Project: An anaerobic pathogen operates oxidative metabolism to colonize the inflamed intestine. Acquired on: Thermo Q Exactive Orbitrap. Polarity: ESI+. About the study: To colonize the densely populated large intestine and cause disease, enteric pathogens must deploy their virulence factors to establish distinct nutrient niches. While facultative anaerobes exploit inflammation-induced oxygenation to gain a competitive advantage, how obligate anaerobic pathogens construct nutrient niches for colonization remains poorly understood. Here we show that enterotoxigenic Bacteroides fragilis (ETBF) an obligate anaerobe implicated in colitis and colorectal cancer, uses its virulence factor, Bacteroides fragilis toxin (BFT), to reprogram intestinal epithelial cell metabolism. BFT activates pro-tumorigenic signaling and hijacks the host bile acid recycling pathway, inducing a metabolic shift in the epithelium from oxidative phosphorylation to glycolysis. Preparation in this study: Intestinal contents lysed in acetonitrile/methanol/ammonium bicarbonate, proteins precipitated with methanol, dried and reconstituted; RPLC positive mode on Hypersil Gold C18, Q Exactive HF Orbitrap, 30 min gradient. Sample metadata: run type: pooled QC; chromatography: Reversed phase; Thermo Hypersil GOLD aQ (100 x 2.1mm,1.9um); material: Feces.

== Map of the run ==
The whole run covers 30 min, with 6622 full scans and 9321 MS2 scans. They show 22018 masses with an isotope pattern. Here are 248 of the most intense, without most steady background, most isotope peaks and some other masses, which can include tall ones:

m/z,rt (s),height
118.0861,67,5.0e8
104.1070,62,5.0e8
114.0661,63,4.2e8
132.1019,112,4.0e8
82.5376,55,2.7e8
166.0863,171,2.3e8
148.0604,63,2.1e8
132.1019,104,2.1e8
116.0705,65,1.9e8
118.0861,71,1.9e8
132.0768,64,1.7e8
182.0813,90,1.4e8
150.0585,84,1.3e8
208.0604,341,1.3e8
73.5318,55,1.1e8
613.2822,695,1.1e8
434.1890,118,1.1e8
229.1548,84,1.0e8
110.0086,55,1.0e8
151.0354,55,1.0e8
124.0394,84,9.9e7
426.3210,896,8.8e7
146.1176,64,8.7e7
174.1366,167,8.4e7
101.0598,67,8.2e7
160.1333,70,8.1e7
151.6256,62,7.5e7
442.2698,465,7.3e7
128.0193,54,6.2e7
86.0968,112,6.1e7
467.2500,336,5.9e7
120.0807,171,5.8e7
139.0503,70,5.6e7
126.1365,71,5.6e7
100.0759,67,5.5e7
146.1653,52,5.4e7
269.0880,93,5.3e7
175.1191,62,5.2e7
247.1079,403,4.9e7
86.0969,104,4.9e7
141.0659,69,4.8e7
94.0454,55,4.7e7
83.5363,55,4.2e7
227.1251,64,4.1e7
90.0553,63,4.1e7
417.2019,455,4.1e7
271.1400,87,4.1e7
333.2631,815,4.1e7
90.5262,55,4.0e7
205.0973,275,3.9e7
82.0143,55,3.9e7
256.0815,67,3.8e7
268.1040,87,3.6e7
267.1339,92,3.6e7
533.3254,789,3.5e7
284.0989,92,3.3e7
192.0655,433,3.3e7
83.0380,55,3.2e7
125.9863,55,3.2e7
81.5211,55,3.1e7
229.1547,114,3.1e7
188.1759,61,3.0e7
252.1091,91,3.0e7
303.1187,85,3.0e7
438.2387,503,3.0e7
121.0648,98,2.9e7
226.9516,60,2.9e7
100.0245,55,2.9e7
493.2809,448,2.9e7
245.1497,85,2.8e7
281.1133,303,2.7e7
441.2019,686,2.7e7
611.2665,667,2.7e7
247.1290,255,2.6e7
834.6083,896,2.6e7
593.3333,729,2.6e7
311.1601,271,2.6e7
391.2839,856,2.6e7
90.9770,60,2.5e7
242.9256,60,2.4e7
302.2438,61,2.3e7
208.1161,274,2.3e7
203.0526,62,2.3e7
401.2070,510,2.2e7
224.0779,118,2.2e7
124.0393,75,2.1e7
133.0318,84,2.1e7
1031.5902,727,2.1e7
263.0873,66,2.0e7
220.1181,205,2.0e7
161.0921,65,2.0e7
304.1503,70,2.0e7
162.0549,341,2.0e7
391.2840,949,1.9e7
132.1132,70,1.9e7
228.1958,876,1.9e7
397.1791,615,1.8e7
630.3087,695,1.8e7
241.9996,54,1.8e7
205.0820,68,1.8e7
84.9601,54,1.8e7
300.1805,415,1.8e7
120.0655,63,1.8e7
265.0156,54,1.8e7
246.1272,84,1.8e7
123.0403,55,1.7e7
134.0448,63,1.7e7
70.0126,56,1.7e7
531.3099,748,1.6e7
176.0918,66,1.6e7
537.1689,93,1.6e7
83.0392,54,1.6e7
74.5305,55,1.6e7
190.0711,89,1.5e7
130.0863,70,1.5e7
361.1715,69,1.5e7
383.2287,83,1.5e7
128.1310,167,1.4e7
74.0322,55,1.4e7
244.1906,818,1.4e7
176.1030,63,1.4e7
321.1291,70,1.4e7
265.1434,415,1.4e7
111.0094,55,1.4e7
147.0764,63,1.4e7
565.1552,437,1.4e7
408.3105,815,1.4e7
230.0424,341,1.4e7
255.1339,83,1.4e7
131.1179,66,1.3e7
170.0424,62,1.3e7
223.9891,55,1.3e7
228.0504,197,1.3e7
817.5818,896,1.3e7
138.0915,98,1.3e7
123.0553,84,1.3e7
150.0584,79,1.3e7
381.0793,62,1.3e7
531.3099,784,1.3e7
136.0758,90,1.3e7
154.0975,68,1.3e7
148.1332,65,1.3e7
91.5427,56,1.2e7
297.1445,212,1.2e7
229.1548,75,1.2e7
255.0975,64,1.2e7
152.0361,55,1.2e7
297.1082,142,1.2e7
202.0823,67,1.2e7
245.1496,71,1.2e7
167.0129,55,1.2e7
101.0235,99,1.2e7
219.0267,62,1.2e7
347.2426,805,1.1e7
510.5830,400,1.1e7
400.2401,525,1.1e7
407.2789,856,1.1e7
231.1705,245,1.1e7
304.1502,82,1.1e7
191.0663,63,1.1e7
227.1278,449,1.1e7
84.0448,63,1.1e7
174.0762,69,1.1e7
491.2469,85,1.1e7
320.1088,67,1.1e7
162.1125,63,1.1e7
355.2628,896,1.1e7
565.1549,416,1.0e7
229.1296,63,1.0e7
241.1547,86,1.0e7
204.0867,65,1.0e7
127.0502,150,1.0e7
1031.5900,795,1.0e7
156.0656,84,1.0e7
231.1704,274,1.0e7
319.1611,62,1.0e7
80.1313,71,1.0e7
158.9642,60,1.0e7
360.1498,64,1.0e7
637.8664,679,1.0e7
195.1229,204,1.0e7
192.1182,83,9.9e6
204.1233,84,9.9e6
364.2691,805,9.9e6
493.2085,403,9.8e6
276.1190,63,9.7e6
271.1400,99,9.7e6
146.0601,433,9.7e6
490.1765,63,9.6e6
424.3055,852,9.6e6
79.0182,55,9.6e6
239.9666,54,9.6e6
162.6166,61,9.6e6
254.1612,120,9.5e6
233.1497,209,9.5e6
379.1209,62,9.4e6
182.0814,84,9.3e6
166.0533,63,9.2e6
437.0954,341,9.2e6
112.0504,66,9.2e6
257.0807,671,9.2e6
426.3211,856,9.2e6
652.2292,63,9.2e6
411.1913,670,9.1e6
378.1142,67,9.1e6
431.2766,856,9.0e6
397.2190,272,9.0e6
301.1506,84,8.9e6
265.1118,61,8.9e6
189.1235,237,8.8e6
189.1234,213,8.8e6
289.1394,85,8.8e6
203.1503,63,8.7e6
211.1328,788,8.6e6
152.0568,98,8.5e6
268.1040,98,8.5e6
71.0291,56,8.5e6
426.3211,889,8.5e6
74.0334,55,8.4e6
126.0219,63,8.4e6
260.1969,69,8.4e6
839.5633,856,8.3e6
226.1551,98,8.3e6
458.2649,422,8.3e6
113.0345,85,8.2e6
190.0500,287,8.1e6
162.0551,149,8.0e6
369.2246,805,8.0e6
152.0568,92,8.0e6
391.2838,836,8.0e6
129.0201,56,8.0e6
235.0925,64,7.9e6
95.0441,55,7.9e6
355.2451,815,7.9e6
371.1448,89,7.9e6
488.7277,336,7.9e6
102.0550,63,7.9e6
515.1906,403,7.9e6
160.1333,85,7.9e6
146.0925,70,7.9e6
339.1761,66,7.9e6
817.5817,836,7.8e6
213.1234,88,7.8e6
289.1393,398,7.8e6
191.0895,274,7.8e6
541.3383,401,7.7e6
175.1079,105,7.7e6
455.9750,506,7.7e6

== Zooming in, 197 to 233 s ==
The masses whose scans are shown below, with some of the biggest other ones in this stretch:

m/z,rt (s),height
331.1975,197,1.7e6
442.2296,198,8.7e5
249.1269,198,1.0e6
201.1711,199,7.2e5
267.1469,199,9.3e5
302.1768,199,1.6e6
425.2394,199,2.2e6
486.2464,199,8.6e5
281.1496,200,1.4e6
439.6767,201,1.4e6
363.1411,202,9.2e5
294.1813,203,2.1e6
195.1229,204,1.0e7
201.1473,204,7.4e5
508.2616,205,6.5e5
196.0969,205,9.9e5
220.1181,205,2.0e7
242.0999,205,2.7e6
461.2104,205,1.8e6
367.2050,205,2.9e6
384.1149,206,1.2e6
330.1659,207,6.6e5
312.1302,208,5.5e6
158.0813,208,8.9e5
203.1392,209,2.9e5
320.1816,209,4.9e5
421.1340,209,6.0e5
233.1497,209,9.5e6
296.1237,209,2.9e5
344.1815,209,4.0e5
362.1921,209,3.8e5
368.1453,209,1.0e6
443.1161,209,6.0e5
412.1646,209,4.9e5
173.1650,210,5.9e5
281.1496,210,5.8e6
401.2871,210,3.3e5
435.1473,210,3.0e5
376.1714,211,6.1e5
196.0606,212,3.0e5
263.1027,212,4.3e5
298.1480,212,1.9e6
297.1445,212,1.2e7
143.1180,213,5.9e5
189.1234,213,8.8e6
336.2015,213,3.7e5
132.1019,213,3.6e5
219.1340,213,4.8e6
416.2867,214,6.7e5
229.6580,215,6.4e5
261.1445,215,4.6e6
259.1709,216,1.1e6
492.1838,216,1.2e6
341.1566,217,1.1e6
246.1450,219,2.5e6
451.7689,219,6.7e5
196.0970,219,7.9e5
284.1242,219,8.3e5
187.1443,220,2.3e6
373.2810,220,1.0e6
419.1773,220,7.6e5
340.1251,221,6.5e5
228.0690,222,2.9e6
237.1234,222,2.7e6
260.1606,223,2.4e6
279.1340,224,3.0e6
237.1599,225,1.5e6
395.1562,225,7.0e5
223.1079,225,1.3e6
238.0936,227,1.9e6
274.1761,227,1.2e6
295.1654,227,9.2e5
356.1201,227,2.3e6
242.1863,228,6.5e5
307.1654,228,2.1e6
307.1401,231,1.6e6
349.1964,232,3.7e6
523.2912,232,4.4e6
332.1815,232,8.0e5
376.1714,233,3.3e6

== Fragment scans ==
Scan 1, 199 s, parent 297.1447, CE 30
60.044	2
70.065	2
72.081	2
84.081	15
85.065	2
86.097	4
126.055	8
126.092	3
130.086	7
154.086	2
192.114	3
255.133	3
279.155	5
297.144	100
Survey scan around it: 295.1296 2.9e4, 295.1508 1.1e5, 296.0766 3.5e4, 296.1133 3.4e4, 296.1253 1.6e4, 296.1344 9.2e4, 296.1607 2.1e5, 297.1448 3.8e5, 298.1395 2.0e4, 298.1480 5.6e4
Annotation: Likely formula C14H20N2O5 ([M+H]+, ion C14H21N2O5+). Estimated probability 0.91. Class: Carboxylic acids and derivatives.
Candidates, with the chance of each:
CC(=O)NC(CCCCn1ccc(=O)c(O)c1C)C(=O)O as [M+H]+ (in silico) (7%)
CC(=O)NC(CCCC[n+]1cc(O)cc(CO)c1)C(=O)O as [M]+ (6%)
CC(=O)NC(CCCCn1cc(O)c(=O)cc1C)C(=O)O as [M+H]+ (in silico) (5%)
not listed (82%)

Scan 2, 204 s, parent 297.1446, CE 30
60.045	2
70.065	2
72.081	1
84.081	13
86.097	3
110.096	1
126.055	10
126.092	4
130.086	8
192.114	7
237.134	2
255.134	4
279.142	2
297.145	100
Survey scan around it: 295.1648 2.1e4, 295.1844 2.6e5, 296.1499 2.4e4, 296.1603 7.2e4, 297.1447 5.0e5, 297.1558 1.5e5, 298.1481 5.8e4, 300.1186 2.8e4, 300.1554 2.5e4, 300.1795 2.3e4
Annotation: Fragment formulas: 255.134 C12H19N2O4+, 130.086 C6H12NO2+, 126.055 C6H8NO2+, 84.081 C5H10N+. Likely formula C14H20N2O5 ([M+H]+, ion C14H21N2O5+). Estimated probability 0.91. Class: Carboxylic acids and derivatives.
Candidates for C14H20N2O5 [M+H]+, with the chance of each:
CC(=O)NC(CCCCn1cc(O)c(=O)cc1C)C(=O)O (in silico) (10%)
CC(=O)NC(CCCCn1ccc(=O)c(O)c1C)C(=O)O (in silico) (7%)
not listed (83%)

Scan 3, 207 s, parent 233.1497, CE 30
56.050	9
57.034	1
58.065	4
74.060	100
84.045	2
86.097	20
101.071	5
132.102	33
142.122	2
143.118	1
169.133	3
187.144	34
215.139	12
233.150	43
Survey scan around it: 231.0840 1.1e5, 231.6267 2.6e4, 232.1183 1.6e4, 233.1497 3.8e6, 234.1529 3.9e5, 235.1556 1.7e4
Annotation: Neutral losses: H2O to 215.139, CH2O2 to 187.144. Assigned ions: 187.144 C9H19N2O2+, 132.102 C6H14NO2+, 74.060 C3H8NO+. Likely formula C10H20N2O4 ([M+H]+, ion C10H21N2O4+). Estimated probability 0.99. Class: Carboxylic acids and derivatives.

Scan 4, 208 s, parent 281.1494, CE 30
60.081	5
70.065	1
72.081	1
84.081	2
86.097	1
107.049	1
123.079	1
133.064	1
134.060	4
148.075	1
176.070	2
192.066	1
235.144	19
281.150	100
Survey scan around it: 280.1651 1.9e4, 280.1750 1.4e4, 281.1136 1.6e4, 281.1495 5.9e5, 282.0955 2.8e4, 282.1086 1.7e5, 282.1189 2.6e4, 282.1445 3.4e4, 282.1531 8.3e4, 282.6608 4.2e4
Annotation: Assigned product ions: 235.144 C13H19N2O2+, 134.060 C8H8NO+, 60.081 C3H10N+. Best ion formula, uncertain: C14H21N2O4+. Estimated probability 0.90. Class: Carboxylic acids and derivatives.
Candidates for C14H20N2O4 [M+H]+, with the chance of each:
CCC(C)C(N=Cc1c(CO)cnc(C)c1O)C(=O)O (17%)
Val-Tyr, CC(C)C(N)C(=O)NC(Cc1ccc(O)cc1)C(=O)O (3%)
not listed (80%)

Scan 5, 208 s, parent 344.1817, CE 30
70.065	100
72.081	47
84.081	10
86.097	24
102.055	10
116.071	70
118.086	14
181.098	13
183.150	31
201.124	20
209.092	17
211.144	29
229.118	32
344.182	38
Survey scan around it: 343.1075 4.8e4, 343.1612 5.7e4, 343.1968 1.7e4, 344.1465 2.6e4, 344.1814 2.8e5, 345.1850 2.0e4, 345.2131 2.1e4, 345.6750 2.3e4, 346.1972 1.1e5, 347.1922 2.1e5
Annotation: Tentatively Glu-Val-Pro, CC(C)C(NC(=O)C(N)CCC(=O)O)C(=O)N1CCCC1C(=O)O or a related isomer (C15H25N3O6, [M+H]+). Estimated probability 0.58. Class: Carboxylic acids and derivatives.

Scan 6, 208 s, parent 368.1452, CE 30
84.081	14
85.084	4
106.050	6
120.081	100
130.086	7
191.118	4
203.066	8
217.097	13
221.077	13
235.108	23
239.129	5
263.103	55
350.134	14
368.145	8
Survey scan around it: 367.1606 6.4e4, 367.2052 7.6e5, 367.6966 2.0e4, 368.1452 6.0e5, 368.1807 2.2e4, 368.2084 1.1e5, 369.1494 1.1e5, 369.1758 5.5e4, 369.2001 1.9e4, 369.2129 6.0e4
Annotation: Neutral losses: H2O to 350.134. Likely Phe-Asp-Ser, NC(Cc1ccccc1)C(=O)NC(CC(=O)O)C(=O)NC(CO)C(=O)O or a close isomer (C16H21N3O7, [M+H]+). Estimated probability 0.72. Class: Polypeptides.

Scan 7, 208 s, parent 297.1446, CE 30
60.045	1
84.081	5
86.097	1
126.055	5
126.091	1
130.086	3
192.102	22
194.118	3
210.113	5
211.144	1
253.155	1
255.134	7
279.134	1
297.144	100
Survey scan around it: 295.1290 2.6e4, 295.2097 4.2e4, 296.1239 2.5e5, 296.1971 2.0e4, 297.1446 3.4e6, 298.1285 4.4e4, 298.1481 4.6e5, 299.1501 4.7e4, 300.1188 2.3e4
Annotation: Likely formula C14H20N2O5 ([M+H]+, ion C14H21N2O5+). Estimated probability 0.97. Class: Carboxylic acids and derivatives.
Candidates for C14H20N2O5 [M+H]+, with the chance of each:
CC(=O)NC(CCCCn1cc(O)c(=O)cc1C)C(=O)O (in silico) (7%)
CC(=O)NC(CCCCn1ccc(=O)c(O)c1C)C(=O)O (in silico) (5%)
CC(=O)NC(CCCCNCC(=O)c1ccco1)C(=O)O (in silico) (4%)
not listed (84%)

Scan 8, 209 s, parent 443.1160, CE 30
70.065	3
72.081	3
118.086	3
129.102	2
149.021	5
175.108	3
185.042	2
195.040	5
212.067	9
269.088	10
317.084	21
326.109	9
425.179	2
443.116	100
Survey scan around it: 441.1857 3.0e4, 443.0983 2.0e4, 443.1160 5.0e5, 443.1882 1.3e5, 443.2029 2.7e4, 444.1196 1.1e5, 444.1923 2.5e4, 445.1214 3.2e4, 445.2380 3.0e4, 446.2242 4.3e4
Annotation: Fragments with one fitting formula: 129.102 C6H13N2O+, 118.086 C5H12NO2+, 72.081 C4H10N+, 70.065 C4H8N+.

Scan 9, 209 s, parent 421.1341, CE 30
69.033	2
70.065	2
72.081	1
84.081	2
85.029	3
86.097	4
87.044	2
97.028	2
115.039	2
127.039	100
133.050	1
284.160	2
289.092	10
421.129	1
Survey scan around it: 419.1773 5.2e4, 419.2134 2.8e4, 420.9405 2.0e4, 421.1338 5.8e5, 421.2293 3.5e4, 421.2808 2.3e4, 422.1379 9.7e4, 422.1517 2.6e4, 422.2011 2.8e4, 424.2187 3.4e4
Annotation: C17H24O12, [M+H]+, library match (level 2). SMILES Cc1occc(=O)c1OC1OC(COC2OCC(O)(CO)C2O)C(O)C(O)C1O Stereochemistry is not determined. (Organooxygen compounds)

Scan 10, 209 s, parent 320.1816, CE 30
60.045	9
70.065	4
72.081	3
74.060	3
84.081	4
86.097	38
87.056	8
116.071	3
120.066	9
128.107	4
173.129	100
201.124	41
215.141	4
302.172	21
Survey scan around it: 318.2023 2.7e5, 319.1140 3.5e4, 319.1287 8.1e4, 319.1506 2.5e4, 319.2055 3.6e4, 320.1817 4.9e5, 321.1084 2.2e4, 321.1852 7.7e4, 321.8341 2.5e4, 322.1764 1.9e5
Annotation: Neutral losses: H2O to 302.172. Likely formula C13H25N3O6 ([M+H]+, ion C13H26N3O6+). Estimated probability 0.98. Class: Polypeptides.

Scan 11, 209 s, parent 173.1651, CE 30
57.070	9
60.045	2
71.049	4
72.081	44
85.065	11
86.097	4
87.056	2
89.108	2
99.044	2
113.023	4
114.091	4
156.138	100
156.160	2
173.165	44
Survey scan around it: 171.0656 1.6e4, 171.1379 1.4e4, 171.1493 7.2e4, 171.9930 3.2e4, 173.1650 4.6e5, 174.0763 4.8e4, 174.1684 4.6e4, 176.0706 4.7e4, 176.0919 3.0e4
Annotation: Likely formula C9H20N2O ([M+H]+, ion C9H21N2O+). Estimated probability 0.98. Class: Carboximidic acids and derivatives.

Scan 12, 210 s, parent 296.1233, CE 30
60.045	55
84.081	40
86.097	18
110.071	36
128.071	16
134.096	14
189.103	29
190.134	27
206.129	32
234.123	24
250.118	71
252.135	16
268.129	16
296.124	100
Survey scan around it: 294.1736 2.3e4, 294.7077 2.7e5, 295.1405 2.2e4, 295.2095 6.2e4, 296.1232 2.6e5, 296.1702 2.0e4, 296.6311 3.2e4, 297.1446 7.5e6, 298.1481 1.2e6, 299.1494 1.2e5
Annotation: Neutral losses: CO to 268.129, CO2 to 252.135, CH2O2 to 250.118. Tentative formulas, best first: C13H18N3O5+, score 0.70. If right, neutral C13H17N3O5, [M+H]+. If C13H18N3O5+: fragments: 250.118 C12H16N3O3+, 110.071 C5H8N3+, 84.081 C5H10N+, 60.045 C2H6NO+.

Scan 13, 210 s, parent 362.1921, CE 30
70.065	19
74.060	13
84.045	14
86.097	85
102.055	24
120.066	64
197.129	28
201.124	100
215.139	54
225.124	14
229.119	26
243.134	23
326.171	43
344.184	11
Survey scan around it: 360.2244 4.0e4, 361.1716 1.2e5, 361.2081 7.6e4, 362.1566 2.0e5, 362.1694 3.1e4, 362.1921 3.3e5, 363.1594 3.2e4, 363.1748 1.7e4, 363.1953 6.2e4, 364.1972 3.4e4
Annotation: Likely formula C15H27N3O7 ([M+H]+, ion C15H28N3O7+). Estimated probability 0.93. Class: Polypeptides.
Candidates for C15H27N3O7 [M+H]+, with the chance of each:
Ile-Glu-Thr, CCC(C)C(N)C(=O)NC(CCC(=O)O)C(=O)NC(C(=O)O)C(C)O (22%)
Leu-Glu-Thr, CC(C)CC(N)C(=O)NC(CCC(=O)O)C(=O)NC(C(=O)O)C(C)O (5%)
not listed (73%)

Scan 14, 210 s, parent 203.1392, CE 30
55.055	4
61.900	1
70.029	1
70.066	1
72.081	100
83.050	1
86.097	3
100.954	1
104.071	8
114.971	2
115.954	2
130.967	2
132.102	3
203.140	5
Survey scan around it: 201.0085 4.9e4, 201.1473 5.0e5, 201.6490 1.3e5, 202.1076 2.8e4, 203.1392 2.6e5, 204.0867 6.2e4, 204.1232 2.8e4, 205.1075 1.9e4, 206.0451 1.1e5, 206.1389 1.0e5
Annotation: Likely formula C9H18N2O3 ([M+H]+, ion C9H19N2O3+). Estimated probability 0.97. Class: Carboxylic acids and derivatives.

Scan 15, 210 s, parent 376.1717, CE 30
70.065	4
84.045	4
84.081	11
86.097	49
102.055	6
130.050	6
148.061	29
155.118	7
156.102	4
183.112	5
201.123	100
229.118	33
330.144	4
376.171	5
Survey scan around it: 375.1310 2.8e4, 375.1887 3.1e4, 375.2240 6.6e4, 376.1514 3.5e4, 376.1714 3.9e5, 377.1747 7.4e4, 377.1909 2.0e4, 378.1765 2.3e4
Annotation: Likely formula C15H25N3O8 ([M+H]+, ion C15H26N3O8+). Estimated probability 0.99.
Candidates for C15H25N3O8 [M+H]+, with the chance of each:
Asp-Ile-Glu, CCC(C)C(NC(=O)C(N)CC(=O)O)C(=O)NC(CCC(=O)O)C(=O)O (7%)
Asp-Leu-Glu, CC(C)CC(NC(=O)C(N)CC(=O)O)C(=O)NC(CCC(=O)O)C(=O)O (5%)
not listed (88%)

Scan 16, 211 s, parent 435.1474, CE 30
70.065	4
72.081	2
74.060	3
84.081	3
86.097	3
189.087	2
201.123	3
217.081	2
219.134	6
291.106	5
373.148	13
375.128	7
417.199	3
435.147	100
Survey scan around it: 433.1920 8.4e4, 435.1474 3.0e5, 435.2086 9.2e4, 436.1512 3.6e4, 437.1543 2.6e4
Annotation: Fragments with one fitting formula: 86.097 C5H12N+, 84.081 C5H10N+, 74.060 C3H8NO+, 72.081 C4H10N+, 70.065 C4H8N+. Commonly read as 86.097 (leucine or isoleucine immonium), 84.081 (lysine or pipecolate immonium), 70.065 (proline immonium), though other structures fit.

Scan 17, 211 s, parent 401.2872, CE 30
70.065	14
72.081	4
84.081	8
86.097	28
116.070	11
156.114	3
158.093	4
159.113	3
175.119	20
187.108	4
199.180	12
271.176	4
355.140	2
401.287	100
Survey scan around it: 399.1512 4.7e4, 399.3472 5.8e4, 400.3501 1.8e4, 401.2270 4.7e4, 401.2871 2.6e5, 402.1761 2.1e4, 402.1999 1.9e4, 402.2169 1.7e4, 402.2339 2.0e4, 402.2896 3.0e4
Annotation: C18H36N6O4, [M+H]+: leucylisoleucylarginine or an isomer (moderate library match). CCC(C)C(NC(=O)C(N)CC(C)C)C(=O)NC(CCCN=C(N)N)C(=O)O The isomer leucylleucylarginine (CC(C)CC(N)C(=O)NC(CC(C)C)C(=O)NC(CCCN=C(N)N)C(=O)O) fits about as well. Belongs to Organic Polymers > Polypeptides.

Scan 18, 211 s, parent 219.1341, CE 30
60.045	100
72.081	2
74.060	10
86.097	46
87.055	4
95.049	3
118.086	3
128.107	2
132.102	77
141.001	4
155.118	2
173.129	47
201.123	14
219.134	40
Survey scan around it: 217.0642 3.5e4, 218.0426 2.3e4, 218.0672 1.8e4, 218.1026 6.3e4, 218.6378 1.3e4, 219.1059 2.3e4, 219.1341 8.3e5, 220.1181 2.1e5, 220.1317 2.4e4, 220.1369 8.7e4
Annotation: C9H18N2O4, seen as [M+H]+. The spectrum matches Serylleucine, CC(C)CC(NC(=O)C(N)CO)C(=O)O (MSI level 2). Ambiguous: Ser-Ile (CCC(C)C(NC(=O)C(N)CO)C(=O)O) fits too. Class: Carboxylic acids and derivatives.

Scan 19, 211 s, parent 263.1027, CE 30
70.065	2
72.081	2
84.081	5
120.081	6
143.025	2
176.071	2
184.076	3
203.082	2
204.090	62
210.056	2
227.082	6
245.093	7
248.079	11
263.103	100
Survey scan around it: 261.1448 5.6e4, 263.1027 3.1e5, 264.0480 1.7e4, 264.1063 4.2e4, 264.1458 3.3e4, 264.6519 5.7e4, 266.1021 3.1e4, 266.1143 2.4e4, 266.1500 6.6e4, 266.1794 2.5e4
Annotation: Fragments: 227.082 C13H11N2O2+, 184.076 C12H10NO+, 120.081 C8H10N+, 84.081 C5H10N+. The ion is C13H15N2O4+. Estimated probability 0.99.

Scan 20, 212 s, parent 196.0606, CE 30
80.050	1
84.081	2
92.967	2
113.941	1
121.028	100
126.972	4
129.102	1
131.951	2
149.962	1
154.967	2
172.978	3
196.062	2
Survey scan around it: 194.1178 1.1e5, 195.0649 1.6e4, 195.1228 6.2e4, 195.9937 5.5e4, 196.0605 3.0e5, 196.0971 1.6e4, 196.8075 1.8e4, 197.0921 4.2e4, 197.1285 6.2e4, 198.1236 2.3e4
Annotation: The ion is C9H10NO4+. Estimated probability 1.00. Class: Carboxylic acids and derivatives.

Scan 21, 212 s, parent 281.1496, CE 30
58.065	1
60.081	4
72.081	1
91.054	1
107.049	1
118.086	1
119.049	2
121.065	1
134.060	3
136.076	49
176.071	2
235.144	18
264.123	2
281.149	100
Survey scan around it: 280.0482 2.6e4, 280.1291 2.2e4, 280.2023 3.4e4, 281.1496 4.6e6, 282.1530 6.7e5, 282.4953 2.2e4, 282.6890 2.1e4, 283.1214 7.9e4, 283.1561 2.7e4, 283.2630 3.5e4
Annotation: C14H20N2O4, [M+H]+: Tyrosyl-Valine or an isomer (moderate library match). CC(C)C(NC(=O)C(N)Cc1ccc(O)cc1)C(=O)O. Belongs to Organic acids and derivatives / Carboxylic acids and derivatives.

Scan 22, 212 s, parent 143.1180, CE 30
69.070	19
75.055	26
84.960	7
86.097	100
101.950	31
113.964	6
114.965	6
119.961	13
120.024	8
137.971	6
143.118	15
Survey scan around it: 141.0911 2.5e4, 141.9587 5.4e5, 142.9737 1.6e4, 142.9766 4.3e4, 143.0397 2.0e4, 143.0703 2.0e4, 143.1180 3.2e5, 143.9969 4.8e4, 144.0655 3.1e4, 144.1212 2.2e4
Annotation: Peaks explained: 86.097 C5H12N+, 75.055 C2H7N2O+, 69.070 C5H9+. The ion is C7H15N2O+. Estimated probability 1.00. Class: Carboxylic acids and derivatives.

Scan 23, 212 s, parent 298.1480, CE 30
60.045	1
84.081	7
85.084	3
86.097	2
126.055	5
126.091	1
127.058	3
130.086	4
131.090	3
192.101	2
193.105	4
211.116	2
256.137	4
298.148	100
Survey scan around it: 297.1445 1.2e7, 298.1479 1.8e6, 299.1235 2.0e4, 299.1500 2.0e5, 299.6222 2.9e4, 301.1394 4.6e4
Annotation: Neutral losses: C2H2O to 256.137. The ion is C14H21N2O5+. What was isolated is the M+1 isotope of that ion.

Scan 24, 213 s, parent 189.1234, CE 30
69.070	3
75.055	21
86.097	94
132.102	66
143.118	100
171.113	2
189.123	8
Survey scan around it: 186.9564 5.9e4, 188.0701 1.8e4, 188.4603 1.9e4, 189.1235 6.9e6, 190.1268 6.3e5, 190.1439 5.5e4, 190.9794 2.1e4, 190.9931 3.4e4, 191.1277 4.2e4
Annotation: The ion is C8H17N2O3+. Estimated probability 1.00. Class: Carboxylic acids and derivatives.

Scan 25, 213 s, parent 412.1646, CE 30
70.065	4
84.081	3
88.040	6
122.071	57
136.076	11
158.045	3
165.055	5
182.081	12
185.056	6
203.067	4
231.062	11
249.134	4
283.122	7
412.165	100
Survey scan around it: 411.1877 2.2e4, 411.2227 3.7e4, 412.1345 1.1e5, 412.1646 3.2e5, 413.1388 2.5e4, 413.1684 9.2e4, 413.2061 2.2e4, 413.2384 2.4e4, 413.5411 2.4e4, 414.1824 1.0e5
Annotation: Neutral losses: C5H7NO3 to 283.122. Fragments with one fitting formula: 136.076 C8H10NO+, 122.071 C6H8N3+, 88.040 C3H6NO2+, 84.081 C5H10N+, 70.065 C4H8N+. Commonly read as 136.076 (tyrosine immonium), though other structures fit.

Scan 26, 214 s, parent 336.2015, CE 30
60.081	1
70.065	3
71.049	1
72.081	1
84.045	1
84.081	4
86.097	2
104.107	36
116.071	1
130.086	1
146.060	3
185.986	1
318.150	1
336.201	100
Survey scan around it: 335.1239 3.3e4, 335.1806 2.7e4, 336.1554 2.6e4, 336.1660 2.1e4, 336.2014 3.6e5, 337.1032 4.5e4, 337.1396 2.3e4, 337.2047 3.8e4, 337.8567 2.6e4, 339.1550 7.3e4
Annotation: Assigned ions: 146.060 C9H8NO+, 104.107 C5H14NO+, 84.081 C5H10N+, 70.065 C4H8N+. Best ion formula, uncertain: C15H30NO7+. Estimated probability 0.51.

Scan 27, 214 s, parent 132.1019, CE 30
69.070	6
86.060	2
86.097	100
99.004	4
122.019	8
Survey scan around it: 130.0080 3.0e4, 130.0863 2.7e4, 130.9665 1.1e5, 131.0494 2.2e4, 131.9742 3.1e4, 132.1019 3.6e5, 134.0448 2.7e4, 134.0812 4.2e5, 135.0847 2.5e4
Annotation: Comes out with scan 18, whose fragments include this mass, so it may be a piece broken off in the ion source. Without that clue: Likely formula C6H13NO2 ([M+H]+, ion C6H14NO2+). Estimated probability 0.98. Class: Carboxylic acids and derivatives.
Candidates for C6H13NO2 [M+H]+, with the chance of each:
Leucine, CC(C)CC(N)C(=O)O (10%)
Isoleucine, CCC(C)C(N)C(=O)O (10%)
Norleucine, CCCCC(N)C(=O)O (3%)
not listed (77%)

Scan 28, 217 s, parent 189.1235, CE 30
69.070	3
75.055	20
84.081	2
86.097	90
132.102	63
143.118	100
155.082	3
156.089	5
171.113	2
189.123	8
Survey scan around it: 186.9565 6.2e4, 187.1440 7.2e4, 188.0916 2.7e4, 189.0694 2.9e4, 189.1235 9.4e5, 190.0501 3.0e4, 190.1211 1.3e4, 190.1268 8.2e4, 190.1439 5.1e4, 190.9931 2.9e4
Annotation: The ion is C8H17N2O3+. Estimated probability 1.00. Class: Carboxylic acids and derivatives.

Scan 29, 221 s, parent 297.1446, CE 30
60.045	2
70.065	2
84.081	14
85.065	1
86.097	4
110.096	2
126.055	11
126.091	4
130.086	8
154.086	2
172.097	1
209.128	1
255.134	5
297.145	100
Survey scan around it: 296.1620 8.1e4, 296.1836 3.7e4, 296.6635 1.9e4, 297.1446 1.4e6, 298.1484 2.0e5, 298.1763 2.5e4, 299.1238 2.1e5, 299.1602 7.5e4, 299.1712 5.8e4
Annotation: Likely formula C14H20N2O5 ([M+H]+, ion C14H21N2O5+). Estimated probability 0.92. Class: Carboxylic acids and derivatives.
Candidates, with the chance of each:
CC(=O)NC(CCCCn1cc(O)c(=O)cc1C)C(=O)O as [M+H]+ (in silico) (7%)
CC(=O)NC(CCCC[n+]1cc(O)cc(CO)c1)C(=O)O as [M]+ (4%)
CC(=O)NC(CCCCn1ccc(=O)c(O)c1C)C(=O)O as [M+H]+ (in silico) (4%)
not listed (85%)

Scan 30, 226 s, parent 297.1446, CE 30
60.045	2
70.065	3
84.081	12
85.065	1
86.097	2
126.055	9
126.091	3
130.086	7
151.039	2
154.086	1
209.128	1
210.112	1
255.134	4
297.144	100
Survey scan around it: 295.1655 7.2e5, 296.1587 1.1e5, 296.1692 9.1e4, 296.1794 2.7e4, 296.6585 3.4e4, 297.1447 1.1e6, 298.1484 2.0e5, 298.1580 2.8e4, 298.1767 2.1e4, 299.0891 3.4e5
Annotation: Assigned ions: 255.134 C12H19N2O4+, 130.086 C6H12NO2+, 126.091 C7H12NO+, 126.055 C6H8NO2+, 84.081 C5H10N+, 70.065 C4H8N+. Likely formula C14H20N2O5 ([M+H]+, ion C14H21N2O5+). Estimated probability 0.94. Class: Carboxylic acids and derivatives.
Candidates, with the chance of each:
CC(=O)NC(CCCCn1ccc(=O)c(O)c1C)C(=O)O as [M+H]+ (in silico) (7%)
CC(=O)NC(CCCC[n+]1cc(O)cc(CO)c1)C(=O)O as [M]+ (6%)
CC(=O)NC(CCCCn1cc(O)c(=O)cc1C)C(=O)O as [M+H]+ (in silico) (5%)
not listed (82%)

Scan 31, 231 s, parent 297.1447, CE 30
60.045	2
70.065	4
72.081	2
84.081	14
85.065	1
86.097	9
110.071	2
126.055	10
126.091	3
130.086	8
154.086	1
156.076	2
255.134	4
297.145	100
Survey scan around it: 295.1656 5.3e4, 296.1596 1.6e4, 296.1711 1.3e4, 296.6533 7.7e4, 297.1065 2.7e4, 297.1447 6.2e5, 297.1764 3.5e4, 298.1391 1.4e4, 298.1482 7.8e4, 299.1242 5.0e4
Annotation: Peaks explained: 255.134 C12H19N2O4+, 130.086 C6H12NO2+, 126.055 C6H8NO2+, 86.097 C5H12N+, 84.081 C5H10N+, 70.065 C4H8N+. Likely formula C14H20N2O5 ([M+H]+, ion C14H21N2O5+). Estimated probability 0.92. Class: Carboxylic acids and derivatives.
Candidates, with the chance of each:
CC(=O)NC(CCCCn1ccc(=O)c(O)c1C)C(=O)O as [M+H]+ (in silico) (7%)
CC(=O)NC(CCCC[n+]1cc(O)cc(CO)c1)C(=O)O as [M]+ (6%)
CC(=O)NC(CCCCn1cc(O)c(=O)cc1C)C(=O)O as [M+H]+ (in silico) (5%)
not listed (82%)

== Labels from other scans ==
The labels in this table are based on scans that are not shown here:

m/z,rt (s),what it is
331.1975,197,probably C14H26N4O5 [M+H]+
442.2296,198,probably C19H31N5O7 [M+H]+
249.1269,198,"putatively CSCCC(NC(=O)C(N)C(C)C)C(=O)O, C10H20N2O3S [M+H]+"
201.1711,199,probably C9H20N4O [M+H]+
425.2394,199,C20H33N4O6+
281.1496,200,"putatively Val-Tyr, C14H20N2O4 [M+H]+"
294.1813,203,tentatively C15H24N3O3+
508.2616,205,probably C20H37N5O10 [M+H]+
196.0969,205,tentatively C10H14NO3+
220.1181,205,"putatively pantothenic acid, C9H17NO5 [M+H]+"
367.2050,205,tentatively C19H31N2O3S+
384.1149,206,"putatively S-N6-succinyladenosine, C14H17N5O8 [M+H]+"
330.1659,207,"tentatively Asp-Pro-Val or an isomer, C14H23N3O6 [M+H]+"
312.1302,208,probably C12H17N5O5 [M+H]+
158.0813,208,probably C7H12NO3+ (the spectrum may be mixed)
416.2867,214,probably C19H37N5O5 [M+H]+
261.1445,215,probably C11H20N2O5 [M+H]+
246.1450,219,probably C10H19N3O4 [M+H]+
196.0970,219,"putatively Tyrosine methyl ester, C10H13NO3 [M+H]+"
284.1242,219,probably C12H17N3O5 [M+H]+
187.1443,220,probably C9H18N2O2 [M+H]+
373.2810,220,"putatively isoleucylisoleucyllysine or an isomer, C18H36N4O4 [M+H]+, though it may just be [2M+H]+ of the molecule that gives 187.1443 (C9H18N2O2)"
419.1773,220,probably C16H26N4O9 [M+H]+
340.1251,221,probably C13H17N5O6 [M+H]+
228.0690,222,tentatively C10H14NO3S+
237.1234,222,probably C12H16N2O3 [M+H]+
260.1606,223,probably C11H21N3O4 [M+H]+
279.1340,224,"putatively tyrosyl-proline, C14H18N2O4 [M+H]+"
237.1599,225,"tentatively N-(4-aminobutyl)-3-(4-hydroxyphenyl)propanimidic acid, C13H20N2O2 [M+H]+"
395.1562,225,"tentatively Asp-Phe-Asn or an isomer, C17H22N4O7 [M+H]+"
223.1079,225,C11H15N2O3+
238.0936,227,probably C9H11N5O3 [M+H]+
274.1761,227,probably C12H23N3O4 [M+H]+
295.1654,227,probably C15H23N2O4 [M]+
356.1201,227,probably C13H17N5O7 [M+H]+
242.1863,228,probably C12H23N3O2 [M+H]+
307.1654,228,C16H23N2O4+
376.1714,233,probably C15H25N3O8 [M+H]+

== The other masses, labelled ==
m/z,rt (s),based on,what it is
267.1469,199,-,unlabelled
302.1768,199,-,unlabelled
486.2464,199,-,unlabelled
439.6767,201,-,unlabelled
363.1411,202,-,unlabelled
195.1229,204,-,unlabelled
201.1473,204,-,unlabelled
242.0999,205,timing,probably [M+Na]+ of the molecule that gives 220.1181 (putatively pantothenic acid)
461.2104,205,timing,probably [2M+Na]+ of the molecule that gives 220.1181 (putatively pantothenic acid)
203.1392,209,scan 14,probably C9H18N2O3 [M+H]+
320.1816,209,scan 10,probably C13H25N3O6 [M+H]+
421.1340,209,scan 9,"putatively Cc1occc(=O)c1OC1OC(COC2OCC(O)(CO)C2O)C(O)C(O)C1O or an isomer, C17H24O12 [M+H]+"
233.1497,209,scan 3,probably C10H20N2O4 [M+H]+
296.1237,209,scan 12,unlabelled
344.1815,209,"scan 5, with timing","tentatively Glu-Val-Pro or an isomer, C15H25N3O6 [M+H]+, though it may just be [M+H-H2O]+ of the molecule that gives 362.1921 (C15H27N3O7)"
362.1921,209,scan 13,probably C15H27N3O7 [M+H]+
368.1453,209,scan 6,"likely Phe-Asp-Ser or an isomer, C16H21N3O7 [M+H]+"
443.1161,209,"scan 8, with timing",probably [M+Na]+ of the molecule that gives 421.1340 (C17H24O12)
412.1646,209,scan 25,unlabelled
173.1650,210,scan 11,probably C9H20N2O [M+H]+
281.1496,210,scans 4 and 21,"tentatively Tyrosyl-Valine or an isomer, C14H20N2O4 [M+H]+"
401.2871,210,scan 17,"tentatively leucylisoleucylarginine or an isomer, C18H36N6O4 [M+H]+"
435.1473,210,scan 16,unlabelled
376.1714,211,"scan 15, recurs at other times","probably C15H25N3O8 [M+H]+ (perhaps background, or a peak's tail)"
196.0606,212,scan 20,C9H10NO4+
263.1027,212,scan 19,C13H15N2O4+
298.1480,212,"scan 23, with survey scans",probably an isotope peak of 297.1445
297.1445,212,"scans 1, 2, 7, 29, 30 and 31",probably C14H20N2O5 [M+H]+
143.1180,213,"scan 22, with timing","C7H15N2O+, probably an in-source fragment of the molecule that gives 189.1234 (C8H17N2O3+)"
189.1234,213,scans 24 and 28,C8H17N2O3+
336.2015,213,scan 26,tentatively C15H30NO7+
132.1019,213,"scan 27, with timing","C6H14NO2+, probably an in-source fragment of the molecule that gives 219.1340 (putatively Serylleucine or an isomer)"
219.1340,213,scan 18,"putatively Serylleucine or an isomer, C9H18N2O4 [M+H]+"
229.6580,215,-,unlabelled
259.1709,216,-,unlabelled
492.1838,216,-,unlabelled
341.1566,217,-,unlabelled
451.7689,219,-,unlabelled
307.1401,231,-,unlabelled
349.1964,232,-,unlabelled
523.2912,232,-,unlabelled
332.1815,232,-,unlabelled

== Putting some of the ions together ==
- At 205 s, 3 masses probably come from one molecule, putatively pantothenic acid (C9H17NO5): 220.1181 [M+H]+, 242.0999 [M+Na]+ and 461.2104 [2M+Na]+.
- At 209 s, 2 masses probably come from one molecule, putatively Cc1occc(=O)c1OC1OC(COC2OCC(O)(CO)C2O)C(O)C(O)C1O or an isomer (C17H24O12): 421.1340 [M+H]+ and 443.1161 [M+Na]+.
- At 213 s, 2 masses probably come from one molecule, putatively Serylleucine or an isomer (C9H18N2O4): 219.1340 [M+H]+ and 132.1019 fragment.